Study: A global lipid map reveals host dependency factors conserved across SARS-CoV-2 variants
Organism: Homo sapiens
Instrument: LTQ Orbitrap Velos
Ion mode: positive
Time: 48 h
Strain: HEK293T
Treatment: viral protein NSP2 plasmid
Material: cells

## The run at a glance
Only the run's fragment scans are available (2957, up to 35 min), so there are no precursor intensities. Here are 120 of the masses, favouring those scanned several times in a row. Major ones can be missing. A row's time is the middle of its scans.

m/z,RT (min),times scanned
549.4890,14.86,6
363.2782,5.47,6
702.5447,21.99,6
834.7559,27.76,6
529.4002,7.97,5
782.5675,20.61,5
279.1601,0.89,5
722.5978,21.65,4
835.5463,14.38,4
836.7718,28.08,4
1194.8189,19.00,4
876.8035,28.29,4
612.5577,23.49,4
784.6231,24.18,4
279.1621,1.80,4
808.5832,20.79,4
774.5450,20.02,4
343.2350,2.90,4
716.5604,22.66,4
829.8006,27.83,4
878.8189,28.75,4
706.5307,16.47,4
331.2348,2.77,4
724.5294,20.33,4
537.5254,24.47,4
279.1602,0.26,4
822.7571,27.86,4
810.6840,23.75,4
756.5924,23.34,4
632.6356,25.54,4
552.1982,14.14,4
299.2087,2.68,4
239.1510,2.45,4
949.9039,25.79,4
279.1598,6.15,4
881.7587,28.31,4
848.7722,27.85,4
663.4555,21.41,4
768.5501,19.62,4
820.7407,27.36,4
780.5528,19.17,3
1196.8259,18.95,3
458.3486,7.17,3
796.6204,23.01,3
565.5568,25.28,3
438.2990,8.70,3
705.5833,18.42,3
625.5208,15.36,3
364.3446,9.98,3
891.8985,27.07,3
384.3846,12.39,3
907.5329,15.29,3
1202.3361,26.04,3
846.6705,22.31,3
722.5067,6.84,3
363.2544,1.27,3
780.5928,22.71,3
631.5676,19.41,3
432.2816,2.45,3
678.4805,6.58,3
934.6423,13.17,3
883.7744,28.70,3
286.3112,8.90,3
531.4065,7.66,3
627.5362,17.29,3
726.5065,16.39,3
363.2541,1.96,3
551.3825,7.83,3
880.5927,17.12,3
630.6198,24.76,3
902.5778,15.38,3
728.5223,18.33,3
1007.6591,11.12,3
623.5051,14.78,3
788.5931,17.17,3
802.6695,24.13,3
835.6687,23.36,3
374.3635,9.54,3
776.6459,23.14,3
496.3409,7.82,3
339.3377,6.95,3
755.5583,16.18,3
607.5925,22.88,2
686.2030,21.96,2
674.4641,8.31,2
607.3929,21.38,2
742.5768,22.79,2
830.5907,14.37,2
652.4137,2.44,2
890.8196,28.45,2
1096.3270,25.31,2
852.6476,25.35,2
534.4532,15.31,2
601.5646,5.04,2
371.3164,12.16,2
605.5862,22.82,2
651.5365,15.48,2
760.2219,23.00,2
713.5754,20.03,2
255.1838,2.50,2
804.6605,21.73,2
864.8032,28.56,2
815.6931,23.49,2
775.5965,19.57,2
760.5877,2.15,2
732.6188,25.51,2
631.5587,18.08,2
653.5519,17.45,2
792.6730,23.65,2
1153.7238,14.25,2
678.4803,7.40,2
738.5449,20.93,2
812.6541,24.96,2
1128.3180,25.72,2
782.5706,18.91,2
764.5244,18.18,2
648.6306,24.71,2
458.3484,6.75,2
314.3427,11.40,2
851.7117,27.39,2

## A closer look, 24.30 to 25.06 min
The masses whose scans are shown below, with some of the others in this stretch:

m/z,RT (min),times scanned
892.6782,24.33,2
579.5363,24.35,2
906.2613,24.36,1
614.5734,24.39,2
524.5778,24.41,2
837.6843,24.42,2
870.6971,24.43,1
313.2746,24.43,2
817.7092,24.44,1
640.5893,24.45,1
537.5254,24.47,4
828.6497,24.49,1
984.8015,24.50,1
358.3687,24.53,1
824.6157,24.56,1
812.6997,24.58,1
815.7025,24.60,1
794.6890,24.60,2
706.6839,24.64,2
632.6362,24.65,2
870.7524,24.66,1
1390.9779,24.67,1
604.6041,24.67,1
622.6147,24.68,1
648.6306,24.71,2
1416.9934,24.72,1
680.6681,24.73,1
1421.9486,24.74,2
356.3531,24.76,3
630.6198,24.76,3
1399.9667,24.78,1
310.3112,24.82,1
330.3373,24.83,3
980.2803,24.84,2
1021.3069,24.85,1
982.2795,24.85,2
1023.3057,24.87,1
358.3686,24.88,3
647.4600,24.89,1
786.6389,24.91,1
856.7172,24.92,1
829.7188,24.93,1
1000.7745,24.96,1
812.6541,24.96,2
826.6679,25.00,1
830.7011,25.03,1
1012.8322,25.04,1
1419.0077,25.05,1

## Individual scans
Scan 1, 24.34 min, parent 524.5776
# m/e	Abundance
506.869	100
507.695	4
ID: Tentative composition C35H74NO+. A better scan would help confirm this. Much of the strong signal is not assigned to this ion.

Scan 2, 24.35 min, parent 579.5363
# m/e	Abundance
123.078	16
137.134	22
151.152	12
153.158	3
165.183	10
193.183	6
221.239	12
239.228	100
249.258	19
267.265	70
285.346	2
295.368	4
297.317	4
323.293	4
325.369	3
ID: The ion is C37H71O4+. A better scan would help confirm this. Much of the strong signal is not assigned to this ion.

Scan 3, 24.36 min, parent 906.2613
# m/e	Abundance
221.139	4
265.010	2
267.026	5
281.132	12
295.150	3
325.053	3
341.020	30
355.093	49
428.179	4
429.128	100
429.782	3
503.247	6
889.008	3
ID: Likely siloxane background ion. A better scan would help confirm this. Estimated probability 0.93.

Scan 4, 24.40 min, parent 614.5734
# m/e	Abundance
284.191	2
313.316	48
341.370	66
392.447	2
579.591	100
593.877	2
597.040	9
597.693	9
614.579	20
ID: Tentative composition C37H76NO5+. A better scan would help confirm this. Much of the strong signal is not assigned to this ion.

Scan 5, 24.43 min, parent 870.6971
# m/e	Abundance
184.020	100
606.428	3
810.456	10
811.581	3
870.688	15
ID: The ion is C50H97NO8P+. A better scan would help confirm this.

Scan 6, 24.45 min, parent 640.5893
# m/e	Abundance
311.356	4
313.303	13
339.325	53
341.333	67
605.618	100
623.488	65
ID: Tentative composition C39H78NO5+. A better scan would help confirm this. Much of the strong signal is not assigned to this ion.

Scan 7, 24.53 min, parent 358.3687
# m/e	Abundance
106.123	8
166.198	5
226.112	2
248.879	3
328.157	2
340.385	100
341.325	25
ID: Tentative composition C22H48NO2+. A better scan would help confirm this.

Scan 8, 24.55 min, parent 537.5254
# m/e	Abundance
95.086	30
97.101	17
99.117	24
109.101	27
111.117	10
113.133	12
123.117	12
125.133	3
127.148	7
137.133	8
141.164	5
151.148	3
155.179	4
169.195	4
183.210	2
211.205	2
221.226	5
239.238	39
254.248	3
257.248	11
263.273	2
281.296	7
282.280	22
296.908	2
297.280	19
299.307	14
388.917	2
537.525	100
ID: Candidate ion formulas, none certain: C35H69O3+, score 0.65. The first would be C35H68O3 as [M+H]+. Assuming C35H69O3+: assigned ions: 297.280 C19H37O2+, 257.248 C16H33O2+, 239.238 C16H31O+, 221.226 C16H29+, 211.205 C14H27O+, 169.195 C12H25+, 155.179 C11H23+, 151.148 C11H19+, 141.164 C10H21+, 137.133 C10H17+, 127.148 C9H19+, 125.133 C9H17+, 123.117 C9H15+, 113.133 C8H17+, 111.117 C8H15+, 109.101 C8H13+, 99.117 C7H15+, 97.101 C7H13+, 95.086 C7H11+. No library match.

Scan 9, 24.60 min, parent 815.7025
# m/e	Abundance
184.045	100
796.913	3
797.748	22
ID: Tentative composition C47H96N2O6P+.

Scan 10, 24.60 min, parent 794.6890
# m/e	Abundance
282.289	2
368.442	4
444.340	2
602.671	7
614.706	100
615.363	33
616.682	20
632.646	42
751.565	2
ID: The ion is C48H92NO7+. A better scan would help confirm this. Much of the strong signal is not assigned to this ion.

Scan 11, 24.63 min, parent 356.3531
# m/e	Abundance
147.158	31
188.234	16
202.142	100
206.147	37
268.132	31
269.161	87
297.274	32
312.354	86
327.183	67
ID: Tentative composition C22H46NO2+. Much of the strong signal is not assigned to this ion.

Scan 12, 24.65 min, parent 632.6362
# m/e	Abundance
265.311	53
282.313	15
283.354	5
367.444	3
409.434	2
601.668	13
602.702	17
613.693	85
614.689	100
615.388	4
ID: Likely inorganic or metal-containing ion. Estimated probability 0.80.

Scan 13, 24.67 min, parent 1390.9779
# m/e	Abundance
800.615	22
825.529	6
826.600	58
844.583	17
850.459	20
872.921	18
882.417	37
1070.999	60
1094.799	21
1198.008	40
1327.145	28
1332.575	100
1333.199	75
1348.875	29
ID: Tentative composition C75H142NO17P2+. A better scan would help confirm this.

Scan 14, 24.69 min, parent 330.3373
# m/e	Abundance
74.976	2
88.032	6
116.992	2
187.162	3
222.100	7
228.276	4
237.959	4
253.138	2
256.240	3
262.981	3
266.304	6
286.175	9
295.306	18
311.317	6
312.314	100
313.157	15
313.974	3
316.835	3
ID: Tentative composition C20H44NO2+. A better scan would help confirm this. Much of the strong signal is not assigned to this ion.

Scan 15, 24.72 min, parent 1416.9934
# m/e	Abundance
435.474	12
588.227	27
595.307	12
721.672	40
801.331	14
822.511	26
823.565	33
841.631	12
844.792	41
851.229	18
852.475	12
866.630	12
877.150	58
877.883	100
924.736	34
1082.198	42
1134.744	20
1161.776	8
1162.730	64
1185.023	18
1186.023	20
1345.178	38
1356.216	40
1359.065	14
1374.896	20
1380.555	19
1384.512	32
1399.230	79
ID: Tentative composition C77H144NO17P2+. A better scan would help confirm this.

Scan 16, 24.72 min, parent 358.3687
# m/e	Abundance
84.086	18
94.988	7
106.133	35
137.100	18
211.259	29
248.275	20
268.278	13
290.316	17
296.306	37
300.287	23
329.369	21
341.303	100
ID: Tentative composition C22H48NO2+.

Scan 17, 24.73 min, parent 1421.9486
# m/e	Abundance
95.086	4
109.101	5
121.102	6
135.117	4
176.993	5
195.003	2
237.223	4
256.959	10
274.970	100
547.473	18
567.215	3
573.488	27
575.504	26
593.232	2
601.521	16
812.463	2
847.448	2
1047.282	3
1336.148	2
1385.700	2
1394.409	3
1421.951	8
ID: A weak lead: CL 68:5, C77H140O17P2, [M+Na]+. Another ion of the same compound would help confirm this. Estimated probability 0.61.
Fragment ions: 95.086: C7H11+; 109.101: C8H13+; 121.102: C9H13+; 176.993: C3H7NaO5P+; 237.223: C16H29O+; 256.959: C3H8NaO8P2+; 274.970: C3H10NaO9P2+; 1421.951: C77H140NaO17P2+ (precursor)

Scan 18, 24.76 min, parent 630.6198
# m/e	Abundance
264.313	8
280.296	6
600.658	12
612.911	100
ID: Likely inorganic or metal-containing ion. A better scan would help confirm this. Estimated probability 0.78.

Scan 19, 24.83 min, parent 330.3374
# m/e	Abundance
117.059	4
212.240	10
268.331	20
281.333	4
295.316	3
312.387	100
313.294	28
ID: Tentative composition C20H44NO2+. Much of the strong signal is not assigned to this ion.

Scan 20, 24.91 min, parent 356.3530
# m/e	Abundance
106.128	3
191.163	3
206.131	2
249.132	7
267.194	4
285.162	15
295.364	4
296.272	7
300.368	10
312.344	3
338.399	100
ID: Tentative composition C22H46NO2+. Much of the strong signal is not assigned to this ion.

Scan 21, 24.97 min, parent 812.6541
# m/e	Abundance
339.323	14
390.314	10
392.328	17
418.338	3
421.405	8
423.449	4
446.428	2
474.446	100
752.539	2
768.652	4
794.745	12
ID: Tentative composition C47H91NO7P+. A better scan would help confirm this. Estimated probability 0.73.
Fragment ions: 390.314: C21H45NO3P+; 421.405: C28H53O2+

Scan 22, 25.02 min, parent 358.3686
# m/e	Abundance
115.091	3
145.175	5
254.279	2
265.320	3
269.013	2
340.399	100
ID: Tentative composition C22H48NO2+.

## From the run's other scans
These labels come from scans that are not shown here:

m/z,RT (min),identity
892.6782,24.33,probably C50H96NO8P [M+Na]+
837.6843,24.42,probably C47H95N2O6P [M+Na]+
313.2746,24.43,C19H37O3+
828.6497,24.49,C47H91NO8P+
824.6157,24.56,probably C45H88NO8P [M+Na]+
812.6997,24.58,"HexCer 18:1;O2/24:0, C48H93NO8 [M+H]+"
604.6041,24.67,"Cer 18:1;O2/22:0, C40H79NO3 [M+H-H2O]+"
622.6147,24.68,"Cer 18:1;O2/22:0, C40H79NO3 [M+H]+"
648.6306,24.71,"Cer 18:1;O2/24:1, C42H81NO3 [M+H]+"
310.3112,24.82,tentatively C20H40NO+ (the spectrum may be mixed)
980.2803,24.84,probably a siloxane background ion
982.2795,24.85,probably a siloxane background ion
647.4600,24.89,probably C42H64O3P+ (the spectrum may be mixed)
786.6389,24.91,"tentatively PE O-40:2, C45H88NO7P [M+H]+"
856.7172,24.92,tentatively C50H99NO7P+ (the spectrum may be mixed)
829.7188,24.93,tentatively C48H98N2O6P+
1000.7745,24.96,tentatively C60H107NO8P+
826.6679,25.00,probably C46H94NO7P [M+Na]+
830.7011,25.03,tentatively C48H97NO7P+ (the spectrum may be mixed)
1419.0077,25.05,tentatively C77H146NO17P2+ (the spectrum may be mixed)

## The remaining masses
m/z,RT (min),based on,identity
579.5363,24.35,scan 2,probably C37H71O4+ (the spectrum may be mixed)
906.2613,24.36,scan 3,probably a siloxane background ion
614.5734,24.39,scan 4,tentatively C37H76NO5+ (the spectrum may be mixed)
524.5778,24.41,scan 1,tentatively C35H74NO+ (the spectrum may be mixed)
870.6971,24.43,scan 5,probably C50H97NO8P+
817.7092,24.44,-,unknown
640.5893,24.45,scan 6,tentatively C39H78NO5+ (the spectrum may be mixed)
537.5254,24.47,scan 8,unknown
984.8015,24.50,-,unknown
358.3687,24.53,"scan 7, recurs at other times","tentatively C22H48NO2+ (perhaps background, or a peak's tail)"
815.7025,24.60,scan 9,tentatively C47H96N2O6P+
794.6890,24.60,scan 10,probably C48H92NO7+ (the spectrum may be mixed)
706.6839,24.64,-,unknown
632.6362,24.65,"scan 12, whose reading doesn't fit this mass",unknown
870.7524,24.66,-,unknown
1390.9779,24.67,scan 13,tentatively C75H142NO17P2+
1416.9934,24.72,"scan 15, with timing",probably [M+NH4]+ of the molecule that gives 1421.9486 (tentatively CL 68:5)
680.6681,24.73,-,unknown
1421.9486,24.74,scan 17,"tentatively CL 68:5, C77H140O17P2 [M+Na]+"
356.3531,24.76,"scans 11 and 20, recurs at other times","tentatively C22H46NO2+ (the spectrum may be mixed) (perhaps background, or a peak's tail)"
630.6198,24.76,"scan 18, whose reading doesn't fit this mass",unknown
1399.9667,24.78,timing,probably [M+H]+ of the molecule that gives 1421.9486 (tentatively CL 68:5)
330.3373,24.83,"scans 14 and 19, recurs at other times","tentatively C20H44NO2+ (the spectrum may be mixed) (perhaps background, or a peak's tail)"
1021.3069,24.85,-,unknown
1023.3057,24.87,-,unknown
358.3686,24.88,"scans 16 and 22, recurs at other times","tentatively C22H48NO2+ (perhaps background, or a peak's tail)"
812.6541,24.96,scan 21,tentatively C47H91NO7P+
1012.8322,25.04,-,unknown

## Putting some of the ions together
- At 24.74 min, 3 masses probably come from one molecule, tentatively CL 68:5 (C77H140O17P2): 1421.9486 [M+Na]+, 1399.9667 [M+H]+ and 1416.9934 [M+NH4]+.